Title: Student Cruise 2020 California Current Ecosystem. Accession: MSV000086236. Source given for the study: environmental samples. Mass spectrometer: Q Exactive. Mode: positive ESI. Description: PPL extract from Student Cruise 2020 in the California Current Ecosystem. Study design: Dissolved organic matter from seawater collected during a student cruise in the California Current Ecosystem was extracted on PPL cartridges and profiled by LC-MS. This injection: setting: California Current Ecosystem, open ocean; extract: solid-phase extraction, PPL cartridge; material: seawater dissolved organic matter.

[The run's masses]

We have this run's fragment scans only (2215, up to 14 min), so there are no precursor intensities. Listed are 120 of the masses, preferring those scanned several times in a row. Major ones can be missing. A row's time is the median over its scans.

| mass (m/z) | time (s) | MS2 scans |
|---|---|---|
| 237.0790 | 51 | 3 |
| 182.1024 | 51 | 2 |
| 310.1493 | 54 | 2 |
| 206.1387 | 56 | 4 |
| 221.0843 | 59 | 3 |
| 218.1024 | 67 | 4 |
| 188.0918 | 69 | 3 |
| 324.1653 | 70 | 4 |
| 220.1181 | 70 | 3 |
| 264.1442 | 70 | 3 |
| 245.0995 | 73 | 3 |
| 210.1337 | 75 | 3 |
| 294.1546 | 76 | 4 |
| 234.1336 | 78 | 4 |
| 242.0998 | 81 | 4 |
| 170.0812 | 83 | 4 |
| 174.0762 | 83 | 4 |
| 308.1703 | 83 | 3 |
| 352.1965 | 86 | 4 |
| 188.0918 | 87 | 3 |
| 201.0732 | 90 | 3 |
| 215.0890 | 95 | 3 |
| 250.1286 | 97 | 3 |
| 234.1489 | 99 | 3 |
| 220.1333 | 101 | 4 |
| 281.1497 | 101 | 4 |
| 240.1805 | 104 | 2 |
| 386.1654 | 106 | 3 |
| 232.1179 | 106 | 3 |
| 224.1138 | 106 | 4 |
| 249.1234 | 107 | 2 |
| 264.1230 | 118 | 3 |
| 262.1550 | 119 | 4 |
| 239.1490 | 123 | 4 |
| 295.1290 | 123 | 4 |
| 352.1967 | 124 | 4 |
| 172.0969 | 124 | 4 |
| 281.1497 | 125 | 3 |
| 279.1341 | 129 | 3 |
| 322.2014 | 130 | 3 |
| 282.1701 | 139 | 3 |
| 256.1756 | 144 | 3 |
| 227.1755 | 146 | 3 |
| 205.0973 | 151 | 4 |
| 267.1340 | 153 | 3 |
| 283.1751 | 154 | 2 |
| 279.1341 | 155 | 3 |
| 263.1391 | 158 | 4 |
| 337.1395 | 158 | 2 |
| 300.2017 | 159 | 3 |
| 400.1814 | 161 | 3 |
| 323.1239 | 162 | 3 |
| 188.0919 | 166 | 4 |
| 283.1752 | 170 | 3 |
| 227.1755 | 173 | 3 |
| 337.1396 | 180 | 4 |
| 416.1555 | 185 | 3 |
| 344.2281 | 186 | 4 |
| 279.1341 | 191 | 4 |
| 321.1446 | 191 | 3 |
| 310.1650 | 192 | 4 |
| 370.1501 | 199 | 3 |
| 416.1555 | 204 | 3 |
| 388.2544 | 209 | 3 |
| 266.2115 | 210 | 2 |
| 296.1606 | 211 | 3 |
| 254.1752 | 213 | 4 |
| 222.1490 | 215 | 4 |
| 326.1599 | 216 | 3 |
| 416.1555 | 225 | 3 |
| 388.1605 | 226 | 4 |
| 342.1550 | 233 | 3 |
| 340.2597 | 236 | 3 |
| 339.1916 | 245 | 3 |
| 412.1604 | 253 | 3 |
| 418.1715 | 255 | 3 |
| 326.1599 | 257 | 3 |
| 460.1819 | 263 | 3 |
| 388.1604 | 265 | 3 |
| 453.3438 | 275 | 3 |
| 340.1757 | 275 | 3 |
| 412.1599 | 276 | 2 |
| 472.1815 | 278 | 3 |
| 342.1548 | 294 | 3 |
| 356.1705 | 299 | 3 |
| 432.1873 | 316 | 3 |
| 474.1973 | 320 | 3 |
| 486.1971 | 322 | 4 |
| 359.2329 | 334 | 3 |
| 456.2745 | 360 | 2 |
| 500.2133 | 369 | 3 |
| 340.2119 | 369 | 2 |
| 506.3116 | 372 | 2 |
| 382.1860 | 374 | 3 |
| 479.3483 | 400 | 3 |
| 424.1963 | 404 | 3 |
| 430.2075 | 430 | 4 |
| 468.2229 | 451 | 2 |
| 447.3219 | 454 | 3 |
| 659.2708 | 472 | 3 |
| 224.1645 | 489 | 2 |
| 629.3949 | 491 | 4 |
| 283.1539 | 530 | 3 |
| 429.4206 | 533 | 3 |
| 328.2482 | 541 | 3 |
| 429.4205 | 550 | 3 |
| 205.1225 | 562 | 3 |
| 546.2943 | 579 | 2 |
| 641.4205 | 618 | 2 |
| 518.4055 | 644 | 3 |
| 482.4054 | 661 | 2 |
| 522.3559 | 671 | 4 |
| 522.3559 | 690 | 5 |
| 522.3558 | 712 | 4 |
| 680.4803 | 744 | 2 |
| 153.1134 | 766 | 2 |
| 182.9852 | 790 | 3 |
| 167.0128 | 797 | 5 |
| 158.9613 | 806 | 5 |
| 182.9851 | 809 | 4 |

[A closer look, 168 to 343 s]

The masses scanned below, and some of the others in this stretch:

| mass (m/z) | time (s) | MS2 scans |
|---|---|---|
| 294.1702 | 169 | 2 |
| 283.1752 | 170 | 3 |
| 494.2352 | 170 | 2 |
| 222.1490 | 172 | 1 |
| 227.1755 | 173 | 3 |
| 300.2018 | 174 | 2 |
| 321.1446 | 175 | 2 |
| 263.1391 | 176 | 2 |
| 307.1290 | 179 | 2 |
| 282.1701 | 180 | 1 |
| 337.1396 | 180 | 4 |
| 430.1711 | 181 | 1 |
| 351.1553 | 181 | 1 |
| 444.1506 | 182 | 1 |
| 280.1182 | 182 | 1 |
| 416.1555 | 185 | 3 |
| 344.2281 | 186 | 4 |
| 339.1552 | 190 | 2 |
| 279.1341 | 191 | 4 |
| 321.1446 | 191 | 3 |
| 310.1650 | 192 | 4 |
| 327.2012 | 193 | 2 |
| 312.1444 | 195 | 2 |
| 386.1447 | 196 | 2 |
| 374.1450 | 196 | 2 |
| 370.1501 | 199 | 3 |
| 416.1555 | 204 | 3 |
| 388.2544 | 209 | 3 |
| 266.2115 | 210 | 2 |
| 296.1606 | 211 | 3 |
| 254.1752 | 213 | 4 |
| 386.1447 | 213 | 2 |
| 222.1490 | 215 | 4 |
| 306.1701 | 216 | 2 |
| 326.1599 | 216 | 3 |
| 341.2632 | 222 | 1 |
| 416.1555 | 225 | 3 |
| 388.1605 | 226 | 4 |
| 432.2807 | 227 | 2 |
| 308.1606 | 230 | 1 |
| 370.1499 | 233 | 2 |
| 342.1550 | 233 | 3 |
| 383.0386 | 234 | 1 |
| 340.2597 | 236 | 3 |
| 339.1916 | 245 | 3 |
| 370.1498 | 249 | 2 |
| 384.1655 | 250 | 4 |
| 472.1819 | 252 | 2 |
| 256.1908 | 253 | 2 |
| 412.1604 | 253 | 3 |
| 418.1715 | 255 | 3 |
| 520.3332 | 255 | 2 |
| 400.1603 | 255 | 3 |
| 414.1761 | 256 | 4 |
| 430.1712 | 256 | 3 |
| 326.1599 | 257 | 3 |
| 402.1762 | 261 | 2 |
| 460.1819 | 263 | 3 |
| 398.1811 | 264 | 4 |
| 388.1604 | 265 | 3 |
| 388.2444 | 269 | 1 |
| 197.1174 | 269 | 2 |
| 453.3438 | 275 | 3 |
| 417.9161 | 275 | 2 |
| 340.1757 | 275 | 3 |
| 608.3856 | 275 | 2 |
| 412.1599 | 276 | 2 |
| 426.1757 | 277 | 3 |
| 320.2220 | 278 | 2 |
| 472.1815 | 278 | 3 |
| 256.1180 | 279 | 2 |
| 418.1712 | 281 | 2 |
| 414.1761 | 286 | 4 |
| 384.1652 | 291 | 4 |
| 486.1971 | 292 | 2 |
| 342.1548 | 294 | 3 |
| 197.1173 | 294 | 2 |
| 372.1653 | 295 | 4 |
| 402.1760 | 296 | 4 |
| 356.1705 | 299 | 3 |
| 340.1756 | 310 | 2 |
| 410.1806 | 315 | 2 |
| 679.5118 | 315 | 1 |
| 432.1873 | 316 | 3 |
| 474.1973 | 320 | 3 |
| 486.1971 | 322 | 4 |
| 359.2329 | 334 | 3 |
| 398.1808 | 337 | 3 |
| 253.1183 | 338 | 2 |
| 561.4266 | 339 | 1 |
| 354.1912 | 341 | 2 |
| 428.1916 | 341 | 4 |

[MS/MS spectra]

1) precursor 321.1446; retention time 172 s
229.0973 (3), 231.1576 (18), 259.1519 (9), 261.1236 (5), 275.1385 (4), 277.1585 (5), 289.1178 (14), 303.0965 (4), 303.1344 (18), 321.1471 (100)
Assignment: Ion formula C16H21N2O5+; adduct and structure open. This scan alone may not settle the call.

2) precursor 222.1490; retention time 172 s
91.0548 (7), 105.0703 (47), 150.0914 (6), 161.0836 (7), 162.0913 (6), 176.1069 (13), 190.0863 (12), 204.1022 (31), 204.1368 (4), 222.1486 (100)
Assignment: Tentative composition C13H20NO2+. Confidence 0.89.
Fragment ions:
91.0548 = C7H7+
105.0703 = C8H9+
150.0914 = C9H12NO+ loss of C4H8O
161.0836 = C10H11NO+•
162.0913 = C10H12NO+ loss of C3H8O
176.1069 = C11H14NO+ loss of C2H6O
222.1486 = C13H20NO2+ (precursor)

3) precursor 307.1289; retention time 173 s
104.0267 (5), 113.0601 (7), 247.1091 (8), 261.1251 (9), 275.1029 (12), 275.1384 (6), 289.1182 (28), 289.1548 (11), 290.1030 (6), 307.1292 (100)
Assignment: Tentative composition C15H19N2O5+. Confidence 0.85.
Fragment ions:
104.0267 = C7H4O+•
113.0601 = C6H9O2+
247.1091 = C13H15N2O3+ loss of C2H4O2
261.1251 = C14H17N2O3+ loss of CH2O2
275.1029 = C14H15N2O4+ loss of CH4O
290.1030 = C15H16NO5+ loss of NH3
307.1292 = C15H19N2O5+ (precursor)

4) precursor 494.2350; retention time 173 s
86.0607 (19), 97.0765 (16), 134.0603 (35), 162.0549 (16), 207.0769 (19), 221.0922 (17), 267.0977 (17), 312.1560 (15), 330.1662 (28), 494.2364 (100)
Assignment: By mass alone: 97.0765 C5H9N2+, 86.0607 C4H8NO+. No confident formula. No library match.

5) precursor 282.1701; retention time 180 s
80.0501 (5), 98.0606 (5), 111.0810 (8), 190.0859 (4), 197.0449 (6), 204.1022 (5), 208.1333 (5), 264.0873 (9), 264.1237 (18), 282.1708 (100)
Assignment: Tentative composition C15H24NO4+.

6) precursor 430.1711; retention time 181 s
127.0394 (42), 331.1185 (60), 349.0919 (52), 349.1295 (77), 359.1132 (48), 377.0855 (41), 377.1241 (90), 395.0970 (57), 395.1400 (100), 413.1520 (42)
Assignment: Ion formula C19H28NO10+; adduct and structure open. Confidence 1.00.
Fragment ions:
127.0394 = C6H7O3+
331.1185 = C18H19O6+
349.0919 = C17H17O8+
349.1295 = C18H21O7+
359.1132 = C19H19O7+
377.1241 = C19H21O8+ loss of 2 H2O + NH3

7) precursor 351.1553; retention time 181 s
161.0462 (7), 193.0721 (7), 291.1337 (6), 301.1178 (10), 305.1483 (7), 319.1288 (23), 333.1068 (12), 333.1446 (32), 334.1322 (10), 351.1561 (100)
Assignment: Ion C17H23N2O6+, likely [M+H]+ of C17H22N2O6; structure open.

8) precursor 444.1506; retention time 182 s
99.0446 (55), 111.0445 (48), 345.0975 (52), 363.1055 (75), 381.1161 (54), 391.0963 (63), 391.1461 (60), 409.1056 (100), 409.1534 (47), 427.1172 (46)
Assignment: Ion formula C19H26NO11+; adduct and structure open. This scan alone may not settle the call. Confidence 0.97.
Fragment ions:
99.0446 = C5H7O2+
111.0445 = C6H7O2+
345.0975 = C18H17O7+

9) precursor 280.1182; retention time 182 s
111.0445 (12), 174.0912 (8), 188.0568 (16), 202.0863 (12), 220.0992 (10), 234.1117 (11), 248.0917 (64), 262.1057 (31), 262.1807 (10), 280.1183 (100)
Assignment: Ion C14H18NO5+, likely [M+H]+ of C14H17NO5; structure open. Confidence 0.85.
Fragment ions:
111.0445 = C6H7O2+
174.0912 = C11H12NO+
188.0568 = C7H10NO5+ loss of C7H8
202.0863 = C12H12NO2+ loss of C2H6O3
248.0917 = C13H14NO4+ loss of CH4O
280.1183 = C14H18NO5+ (precursor)

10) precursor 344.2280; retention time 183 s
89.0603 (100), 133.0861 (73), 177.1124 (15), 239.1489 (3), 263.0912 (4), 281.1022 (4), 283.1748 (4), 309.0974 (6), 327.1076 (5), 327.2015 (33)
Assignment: Likely heptaethylene glycol, OCCOCCOCCOCCOCCOCCOCCO or a close isomer (C14H30O8, [M+NH4]+). Confidence 0.90.
Fragment ions:
89.0603 = C4H9O2+
133.0861 = C6H13O3+
177.1124 = C8H17O4+
327.2015 = C14H31O8+ loss of NH3
Candidates for C14H30O8 [M+NH4]+, with the chance of each:
0.15 heptaethylene glycol, OCCOCCOCCOCCOCCOCCOCCO
0.85 something else

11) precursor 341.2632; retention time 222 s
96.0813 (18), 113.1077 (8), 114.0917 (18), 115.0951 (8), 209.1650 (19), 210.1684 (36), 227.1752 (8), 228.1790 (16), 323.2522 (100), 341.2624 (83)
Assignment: Tentative composition C18H34N3O3+. What was isolated is the M+1 isotope of that ion.

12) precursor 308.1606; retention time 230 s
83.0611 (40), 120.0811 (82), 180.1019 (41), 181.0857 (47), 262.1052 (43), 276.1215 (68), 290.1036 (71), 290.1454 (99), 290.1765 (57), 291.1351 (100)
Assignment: Ion C15H22N3O4+, likely [M+H]+ of C15H21N3O4; structure open. Confidence 0.91. Class: Carboxylic acids and derivatives.
Fragment ions:
83.0611 = C4H7N2+
120.0811 = C8H10N+
180.1019 = C10H14NO2+
181.0857 = C10H13O3+
291.1351 = C15H19N2O4+ loss of NH3
Candidates for C15H21N3O4 [M+H]+, with the chance of each:
0.16 COC(=O)C(Cc1ccccc1)NC(=O)C(N)CCC(N)=O (in silico)
0.84 something else

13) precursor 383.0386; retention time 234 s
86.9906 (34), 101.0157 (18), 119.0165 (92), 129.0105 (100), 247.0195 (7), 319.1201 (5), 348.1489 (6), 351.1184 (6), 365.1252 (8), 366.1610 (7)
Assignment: Tentative composition C17H17Cl2N2O2S+. Confidence 0.57.
Fragment ions:
86.9906 = C3H3OS+
101.0157 = C5H6Cl+
119.0165 = C4H7O2S+
129.0105 = C6H6ClO+

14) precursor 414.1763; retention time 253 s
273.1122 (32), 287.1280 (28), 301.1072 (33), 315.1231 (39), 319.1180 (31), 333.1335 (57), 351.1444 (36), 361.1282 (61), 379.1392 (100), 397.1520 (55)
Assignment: Ion C19H28NO9+, likely [M+NH4]+ of C19H24O9; structure open. Confidence 0.99.
Fragment ions:
273.1122 = C16H17O4+
287.1280 = C17H19O4+
301.1072 = C17H17O5+
315.1231 = C18H19O5+
319.1180 = C17H19O6+
333.1335 = C18H21O6+
351.1444 = C18H23O7+ loss of CH5NO2
379.1392 = C19H23O8+ loss of H2O + NH3
397.1520 = C19H25O9+ loss of NH3

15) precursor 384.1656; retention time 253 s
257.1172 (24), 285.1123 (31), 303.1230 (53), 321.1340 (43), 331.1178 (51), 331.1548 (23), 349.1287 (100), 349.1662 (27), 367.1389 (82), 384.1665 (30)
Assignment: Ion formula C18H26NO8+; adduct and structure open. Confidence 1.00.
Fragment ions:
257.1172 = C16H17O3+
285.1123 = C17H17O4+
303.1230 = C17H19O5+
321.1340 = C17H21O6+ loss of CH5NO2
331.1178 = C18H19O6+ loss of 2 H2O + NH3
349.1287 = C18H21O7+ loss of H2O + NH3
367.1389 = C18H23O8+ loss of NH3
384.1665 = C18H26NO8+ (precursor)

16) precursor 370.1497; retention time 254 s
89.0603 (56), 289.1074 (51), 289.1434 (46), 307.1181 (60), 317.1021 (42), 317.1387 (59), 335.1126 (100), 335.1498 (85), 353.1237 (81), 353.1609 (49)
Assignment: Ion formula C17H24NO8+; adduct and structure open. Confidence 0.99.
Fragment ions:
89.0603 = C4H9O2+
289.1074 = C16H17O5+
307.1181 = C16H19O6+ loss of CH5NO2
317.1021 = C17H17O6+ loss of 2 H2O + NH3
335.1126 = C17H19O7+ loss of H2O + NH3
353.1237 = C17H21O8+ loss of NH3

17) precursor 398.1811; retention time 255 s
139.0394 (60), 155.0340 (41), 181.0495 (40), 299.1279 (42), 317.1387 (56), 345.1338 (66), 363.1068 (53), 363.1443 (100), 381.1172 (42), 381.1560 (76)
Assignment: Ion C19H28NO8+, likely [M+NH4]+ of C19H24O8; structure open. Confidence 0.99.
Fragment ions:
139.0394 = C7H7O3+
155.0340 = C7H7O4+
181.0495 = C9H9O4+
299.1279 = C18H19O4+
317.1387 = C18H21O5+
345.1338 = C19H21O6+ loss of 2 H2O + NH3
363.1443 = C19H23O7+ loss of H2O + NH3
381.1560 = C19H25O8+ loss of NH3

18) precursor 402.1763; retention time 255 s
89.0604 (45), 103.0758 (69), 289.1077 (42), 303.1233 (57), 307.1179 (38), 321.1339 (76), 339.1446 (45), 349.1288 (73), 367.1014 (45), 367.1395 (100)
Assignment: Ion C18H28NO9+, likely [M+NH4]+ of C18H24O9; structure open. Confidence 0.95.
Fragment ions:
89.0604 = C4H9O2+
103.0758 = C5H11O2+
289.1077 = C16H17O5+
303.1233 = C17H19O5+
307.1179 = C16H19O6+
321.1339 = C17H21O6+
339.1446 = C17H23O7+ loss of CH5NO2
349.1288 = C18H21O7+ loss of 2 H2O + NH3
367.1395 = C18H23O8+ loss of H2O + NH3

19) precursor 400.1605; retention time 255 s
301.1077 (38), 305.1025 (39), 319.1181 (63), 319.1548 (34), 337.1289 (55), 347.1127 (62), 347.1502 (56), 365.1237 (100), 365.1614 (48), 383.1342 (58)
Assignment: Ion C18H26NO9+, likely [M+NH4]+ of C18H22O9; structure open. Confidence 0.98.
Fragment ions:
301.1077 = C17H17O5+
305.1025 = C16H17O6+
319.1181 = C17H19O6+
337.1289 = C17H21O7+ loss of CH5NO2
347.1127 = C18H19O7+ loss of 2 H2O + NH3
365.1237 = C18H21O8+ loss of H2O + NH3
383.1342 = C18H23O9+ loss of NH3

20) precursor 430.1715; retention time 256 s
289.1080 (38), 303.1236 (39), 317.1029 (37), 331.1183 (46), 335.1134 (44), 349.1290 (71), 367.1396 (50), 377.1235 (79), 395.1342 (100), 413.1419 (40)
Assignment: Ion C19H28NO10+, likely [M+NH4]+ of C19H24O10; structure open. Confidence 0.98.
Fragment ions:
289.1080 = C16H17O5+
303.1236 = C17H19O5+
317.1029 = C17H17O6+
331.1183 = C18H19O6+
335.1134 = C17H19O7+
349.1290 = C18H21O7+
367.1396 = C18H23O8+ loss of CH5NO2
377.1235 = C19H21O8+ loss of 2 H2O + NH3
395.1342 = C19H23O9+ loss of H2O + NH3

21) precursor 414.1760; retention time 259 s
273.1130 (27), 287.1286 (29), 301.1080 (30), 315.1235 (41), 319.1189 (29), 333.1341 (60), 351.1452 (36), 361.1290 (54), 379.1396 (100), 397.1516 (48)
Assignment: Ion C19H28NO9+, likely [M+NH4]+ of C19H24O9; structure open. Confidence 0.98.
Fragment ions:
273.1130 = C16H17O4+
287.1286 = C17H19O4+
301.1080 = C17H17O5+
315.1235 = C18H19O5+
319.1189 = C17H19O6+
333.1341 = C18H21O6+
351.1452 = C18H23O7+ loss of CH5NO2
361.1290 = C19H21O7+ loss of 2 H2O + NH3
379.1396 = C19H23O8+ loss of H2O + NH3
397.1516 = C19H25O9+ loss of NH3

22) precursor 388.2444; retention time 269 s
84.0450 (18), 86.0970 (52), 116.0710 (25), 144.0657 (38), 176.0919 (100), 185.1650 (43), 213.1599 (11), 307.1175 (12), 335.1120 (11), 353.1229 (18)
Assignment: Ion C18H34N3O6+, likely [M+H]+ of C18H33N3O6; structure open. Confidence 0.99.
Fragment ions:
84.0450 = C4H6NO+
86.0970 = C5H12N+
116.0710 = C5H10NO2+
144.0657 = C6H10NO3+
176.0919 = C7H14NO4+
185.1650 = C10H21N2O+
213.1599 = C11H21N2O2+

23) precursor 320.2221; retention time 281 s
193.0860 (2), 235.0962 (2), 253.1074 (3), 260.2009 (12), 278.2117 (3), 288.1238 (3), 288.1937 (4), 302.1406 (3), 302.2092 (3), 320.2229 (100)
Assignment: Ion formula C19H30NO3+; adduct and structure open. Confidence 0.98.
Fragment ions:
193.0860 = C11H13O3+
260.2009 = C17H26NO+ loss of C2H4O2
278.2117 = C17H28NO2+ loss of C2H2O
320.2229 = C19H30NO3+ (precursor)

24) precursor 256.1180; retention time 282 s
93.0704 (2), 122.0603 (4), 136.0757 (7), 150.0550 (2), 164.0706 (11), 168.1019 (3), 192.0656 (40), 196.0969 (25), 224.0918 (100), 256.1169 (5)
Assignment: Ion C12H18NO5+, likely [M+H]+ of C12H17NO5; structure open. Confidence 0.94.
Fragment ions:
122.0603 = C7H8NO+
136.0757 = C8H10NO+
164.0706 = C9H10NO2+ loss of C3H8O3
192.0656 = C10H10NO3+
196.0969 = C10H14NO3+ loss of C2H4O2
224.0918 = C11H14NO4+ loss of CH4O
256.1169 = C12H18NO5+ (precursor)
Candidates for C12H17NO5 [M+H]+, with the chance of each:
0.08 COC(=O)CCC1(C)C=C(CC(=O)OC)NC1=O
0.06 COC(=O)C=C1CNC(=O)C1(C)CCC(=O)OC
0.04 COC(=O)CCC1C(=O)NC2(C)OC(=O)CC12C
0.82 something else

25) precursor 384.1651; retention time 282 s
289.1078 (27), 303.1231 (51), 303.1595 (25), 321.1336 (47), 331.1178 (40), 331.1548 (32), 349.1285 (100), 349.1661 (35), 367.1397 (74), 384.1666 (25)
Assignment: Ion C18H26NO8+, likely [M+NH4]+ of C18H22O8; structure open. Confidence 0.99.
Fragment ions:
289.1078 = C16H17O5+
303.1231 = C17H19O5+
321.1336 = C17H21O6+ loss of CH5NO2
331.1178 = C18H19O6+ loss of 2 H2O + NH3
349.1285 = C18H21O7+ loss of H2O + NH3
367.1397 = C18H23O8+ loss of NH3
384.1666 = C18H26NO8+ (precursor)

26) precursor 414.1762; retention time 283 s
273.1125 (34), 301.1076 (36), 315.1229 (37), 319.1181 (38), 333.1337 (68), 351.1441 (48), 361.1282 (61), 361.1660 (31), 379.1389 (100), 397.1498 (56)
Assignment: Ion C19H28NO9+, likely [M+NH4]+ of C19H24O9; structure open. Confidence 0.98.
Fragment ions:
273.1125 = C16H17O4+
301.1076 = C17H17O5+
315.1229 = C18H19O5+
319.1181 = C17H19O6+
333.1337 = C18H21O6+
351.1441 = C18H23O7+ loss of CH5NO2
379.1389 = C19H23O8+ loss of H2O + NH3
397.1498 = C19H25O9+ loss of NH3

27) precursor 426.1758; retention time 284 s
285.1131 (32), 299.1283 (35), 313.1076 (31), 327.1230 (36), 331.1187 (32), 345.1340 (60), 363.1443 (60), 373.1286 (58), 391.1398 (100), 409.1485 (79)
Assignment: Ion C20H28NO9+, likely [M+NH4]+ of C20H24O9; structure open. Confidence 0.98.
Fragment ions:
285.1131 = C17H17O4+
299.1283 = C18H19O4+
313.1076 = C18H17O5+
327.1230 = C19H19O5+
331.1187 = C18H19O6+
345.1340 = C19H21O6+
363.1443 = C19H23O7+ loss of CH5NO2
373.1286 = C20H21O7+ loss of 2 H2O + NH3
391.1398 = C20H23O8+ loss of H2O + NH3

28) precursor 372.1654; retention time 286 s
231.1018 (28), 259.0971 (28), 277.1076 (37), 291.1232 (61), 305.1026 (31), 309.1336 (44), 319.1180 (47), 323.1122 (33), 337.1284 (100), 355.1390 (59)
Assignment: Ion C17H26NO8+, likely [M+NH4]+ of C17H22O8; structure open. Confidence 0.97.
Fragment ions:
231.1018 = C14H15O3+
259.0971 = C15H15O4+
277.1076 = C15H17O5+
291.1232 = C16H19O5+
305.1026 = C16H17O6+
309.1336 = C16H21O6+ loss of CH5NO2
319.1180 = C17H19O6+ loss of 2 H2O + NH3
337.1284 = C17H21O7+ loss of H2O + NH3
355.1390 = C17H23O8+ loss of NH3

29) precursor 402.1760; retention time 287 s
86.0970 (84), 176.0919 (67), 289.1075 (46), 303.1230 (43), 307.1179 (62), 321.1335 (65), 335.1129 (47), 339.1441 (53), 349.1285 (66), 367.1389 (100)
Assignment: Ion formula C18H28NO9+; adduct and structure open. Confidence 1.00.
Fragment ions:
176.0919 = C7H14NO4+
289.1075 = C16H17O5+
303.1230 = C17H19O5+
307.1179 = C16H19O6+
321.1335 = C17H21O6+
335.1129 = C17H19O7+
339.1441 = C17H23O7+ loss of CH5NO2
349.1285 = C18H21O7+ loss of 2 H2O + NH3
367.1389 = C18H23O8+ loss of H2O + NH3

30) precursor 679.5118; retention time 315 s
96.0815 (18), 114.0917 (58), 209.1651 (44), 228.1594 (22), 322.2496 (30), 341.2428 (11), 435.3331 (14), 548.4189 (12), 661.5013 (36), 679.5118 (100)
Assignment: Ion formula C36H67N6O6+; adduct and structure open. Confidence 0.90.
Fragment ions:
96.0815 = C6H10N+
114.0917 = C6H12NO+
209.1651 = C12H21N2O+
228.1594 = C12H22NO3+
322.2496 = C18H32N3O2+
341.2428 = C16H31N5O3+•
548.4189 = C30H54N5O4+
661.5013 = C36H65N6O5+ loss of H2O
679.5118 = C36H67N6O6+ (precursor)

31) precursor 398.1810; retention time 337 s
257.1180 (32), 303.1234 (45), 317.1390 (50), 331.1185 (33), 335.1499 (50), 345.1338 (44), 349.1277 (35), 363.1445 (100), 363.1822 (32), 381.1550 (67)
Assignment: Ion C19H28NO8+, likely [M+NH4]+ of C19H24O8; structure open. Confidence 0.99.
Fragment ions:
257.1180 = C16H17O3+
303.1234 = C17H19O5+
317.1390 = C18H21O5+
331.1185 = C18H19O6+
335.1499 = C18H23O6+ loss of CH5NO2
345.1338 = C19H21O6+ loss of 2 H2O + NH3
363.1445 = C19H23O7+ loss of H2O + NH3
381.1550 = C19H25O8+ loss of NH3

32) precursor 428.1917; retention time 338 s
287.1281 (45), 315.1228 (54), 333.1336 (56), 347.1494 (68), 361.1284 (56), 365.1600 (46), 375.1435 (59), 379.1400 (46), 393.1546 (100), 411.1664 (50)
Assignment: Ion C20H30NO9+, likely [M+NH4]+ of C20H26O9; structure open. Confidence 0.97.
Fragment ions:
287.1281 = C17H19O4+
315.1228 = C18H19O5+
333.1336 = C18H21O6+
347.1494 = C19H23O6+
361.1284 = C19H21O7+
365.1600 = C19H25O7+ loss of CH5NO2
379.1400 = C19H23O8+
393.1546 = C20H25O8+ loss of H2O + NH3
411.1664 = C20H27O9+ loss of NH3

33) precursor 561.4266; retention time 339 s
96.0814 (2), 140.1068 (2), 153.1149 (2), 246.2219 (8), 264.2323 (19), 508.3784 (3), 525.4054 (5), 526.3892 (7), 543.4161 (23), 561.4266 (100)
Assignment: Ion formula C33H57N2O5+; adduct and structure open. Confidence 1.00.
Fragment ions:
96.0814 = C6H10N+
140.1068 = C8H14NO+
246.2219 = C17H28N+
264.2323 = C17H30NO+
525.4054 = C33H53N2O3+ loss of 2 H2O
543.4161 = C33H55N2O4+ loss of H2O
561.4266 = C33H57N2O5+ (precursor)

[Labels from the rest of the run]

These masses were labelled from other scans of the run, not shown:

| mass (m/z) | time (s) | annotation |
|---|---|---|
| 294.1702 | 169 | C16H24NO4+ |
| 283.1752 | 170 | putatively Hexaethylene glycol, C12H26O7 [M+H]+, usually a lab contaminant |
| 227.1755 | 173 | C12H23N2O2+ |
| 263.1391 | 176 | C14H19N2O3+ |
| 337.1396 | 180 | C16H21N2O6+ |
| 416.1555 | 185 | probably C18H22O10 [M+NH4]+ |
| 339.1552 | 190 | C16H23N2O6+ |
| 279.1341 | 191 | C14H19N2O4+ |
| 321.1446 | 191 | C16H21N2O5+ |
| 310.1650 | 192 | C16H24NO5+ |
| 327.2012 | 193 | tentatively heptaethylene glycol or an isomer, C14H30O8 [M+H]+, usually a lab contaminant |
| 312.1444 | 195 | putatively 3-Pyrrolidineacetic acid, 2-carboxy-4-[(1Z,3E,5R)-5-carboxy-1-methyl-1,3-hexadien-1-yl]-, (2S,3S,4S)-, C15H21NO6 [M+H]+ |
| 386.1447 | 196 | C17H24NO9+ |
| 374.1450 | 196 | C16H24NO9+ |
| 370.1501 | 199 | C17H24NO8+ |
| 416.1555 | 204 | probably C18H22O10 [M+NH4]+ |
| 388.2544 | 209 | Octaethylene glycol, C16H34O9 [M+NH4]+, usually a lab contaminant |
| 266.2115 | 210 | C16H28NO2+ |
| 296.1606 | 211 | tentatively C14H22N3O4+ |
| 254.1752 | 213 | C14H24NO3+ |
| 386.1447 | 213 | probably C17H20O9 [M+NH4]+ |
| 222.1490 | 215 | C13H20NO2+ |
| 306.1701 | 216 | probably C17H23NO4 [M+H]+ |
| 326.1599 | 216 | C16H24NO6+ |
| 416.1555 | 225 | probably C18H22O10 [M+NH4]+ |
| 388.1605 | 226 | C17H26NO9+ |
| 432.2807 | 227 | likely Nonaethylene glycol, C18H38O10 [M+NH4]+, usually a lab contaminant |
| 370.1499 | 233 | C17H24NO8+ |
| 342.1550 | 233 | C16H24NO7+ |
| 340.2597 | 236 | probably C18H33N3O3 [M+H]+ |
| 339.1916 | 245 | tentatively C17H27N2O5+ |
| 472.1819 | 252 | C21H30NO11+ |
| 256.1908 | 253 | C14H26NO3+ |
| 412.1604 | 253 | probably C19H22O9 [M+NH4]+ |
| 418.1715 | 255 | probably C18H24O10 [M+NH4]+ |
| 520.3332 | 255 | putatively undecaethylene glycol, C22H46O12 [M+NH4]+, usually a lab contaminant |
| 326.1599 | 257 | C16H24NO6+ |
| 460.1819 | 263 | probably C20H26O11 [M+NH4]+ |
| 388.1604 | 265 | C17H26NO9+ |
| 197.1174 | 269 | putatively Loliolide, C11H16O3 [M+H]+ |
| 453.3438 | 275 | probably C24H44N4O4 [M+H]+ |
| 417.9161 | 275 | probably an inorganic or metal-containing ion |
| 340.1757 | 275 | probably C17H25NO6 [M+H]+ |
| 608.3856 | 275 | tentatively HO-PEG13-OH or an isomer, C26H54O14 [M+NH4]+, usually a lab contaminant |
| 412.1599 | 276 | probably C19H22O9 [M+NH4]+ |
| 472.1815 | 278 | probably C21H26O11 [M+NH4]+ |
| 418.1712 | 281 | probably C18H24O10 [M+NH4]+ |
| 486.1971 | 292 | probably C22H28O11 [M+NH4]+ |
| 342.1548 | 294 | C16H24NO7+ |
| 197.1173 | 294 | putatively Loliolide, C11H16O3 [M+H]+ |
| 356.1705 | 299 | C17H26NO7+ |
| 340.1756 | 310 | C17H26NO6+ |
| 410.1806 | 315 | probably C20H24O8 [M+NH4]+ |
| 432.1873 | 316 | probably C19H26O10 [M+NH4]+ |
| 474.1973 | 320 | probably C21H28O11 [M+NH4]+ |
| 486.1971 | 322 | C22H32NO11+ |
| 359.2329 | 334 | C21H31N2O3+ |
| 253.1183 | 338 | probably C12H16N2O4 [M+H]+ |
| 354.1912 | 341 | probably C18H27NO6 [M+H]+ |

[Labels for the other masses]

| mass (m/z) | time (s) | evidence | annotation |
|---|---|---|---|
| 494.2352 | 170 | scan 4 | no label |
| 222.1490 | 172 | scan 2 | tentatively C13H20NO2+ |
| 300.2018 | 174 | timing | probably [M+NH4]+ of the molecule that gives 283.1752 (putatively Hexaethylene glycol), usually a lab contaminant |
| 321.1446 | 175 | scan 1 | probably C16H21N2O5+ |
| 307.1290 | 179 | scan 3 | tentatively C15H19N2O5+ |
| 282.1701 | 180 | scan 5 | tentatively C15H24NO4+ |
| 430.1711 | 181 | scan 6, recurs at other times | C19H28NO10+ (perhaps background, or a peak's tail) |
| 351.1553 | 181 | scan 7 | probably C17H22N2O6 [M+H]+ |
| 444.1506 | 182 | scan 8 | probably C19H26NO11+ |
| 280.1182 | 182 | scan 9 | probably C14H17NO5 [M+H]+ |
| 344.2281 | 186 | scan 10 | likely heptaethylene glycol or an isomer, C14H30O8 [M+NH4]+, usually a lab contaminant |
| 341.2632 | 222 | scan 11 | perhaps an isotope peak of C18H34N3O3+ |
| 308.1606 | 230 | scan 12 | probably C15H21N3O4 [M+H]+ |
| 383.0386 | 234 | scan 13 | tentatively C17H17Cl2N2O2S+ |
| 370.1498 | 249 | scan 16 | C17H24NO8+ |
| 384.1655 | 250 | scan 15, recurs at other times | C18H26NO8+ (perhaps background, or a peak's tail) |
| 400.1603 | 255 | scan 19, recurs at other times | probably C18H22O9 [M+NH4]+ (perhaps background, or a peak's tail) |
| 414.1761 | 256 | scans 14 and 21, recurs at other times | probably C19H24O9 [M+NH4]+ (perhaps background, or a peak's tail) |
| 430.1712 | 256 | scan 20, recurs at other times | probably C19H24O10 [M+NH4]+ (perhaps background, or a peak's tail) |
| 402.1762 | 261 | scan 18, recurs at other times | probably C18H24O9 [M+NH4]+ (perhaps background, or a peak's tail) |
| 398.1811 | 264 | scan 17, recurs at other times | probably C19H24O8 [M+NH4]+ (perhaps background, or a peak's tail) |
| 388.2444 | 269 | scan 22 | probably C18H33N3O6 [M+H]+ |
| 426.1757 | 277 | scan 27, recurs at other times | probably C20H24O9 [M+NH4]+ (perhaps background, or a peak's tail) |
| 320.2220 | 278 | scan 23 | C19H30NO3+ |
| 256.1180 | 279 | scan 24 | probably C12H17NO5 [M+H]+ |
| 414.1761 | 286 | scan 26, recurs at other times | probably C19H24O9 [M+NH4]+ (perhaps background, or a peak's tail) |
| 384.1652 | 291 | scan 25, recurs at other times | probably C18H22O8 [M+NH4]+ (perhaps background, or a peak's tail) |
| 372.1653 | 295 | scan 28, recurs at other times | probably C17H22O8 [M+NH4]+ (perhaps background, or a peak's tail) |
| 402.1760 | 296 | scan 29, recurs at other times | C18H28NO9+ (perhaps background, or a peak's tail) |
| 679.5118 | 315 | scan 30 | C36H67N6O6+ |
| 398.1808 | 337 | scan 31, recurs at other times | probably C19H24O8 [M+NH4]+ (perhaps background, or a peak's tail) |
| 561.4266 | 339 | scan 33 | C33H57N2O5+ |
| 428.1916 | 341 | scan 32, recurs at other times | probably C20H26O9 [M+NH4]+ (perhaps background, or a peak's tail) |

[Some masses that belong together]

- At 170 s, 2 masses probably come from one molecule, putatively Hexaethylene glycol (C12H26O7), usually a lab contaminant: 283.1752 [M+H]+ and 300.2018 [M+NH4]+.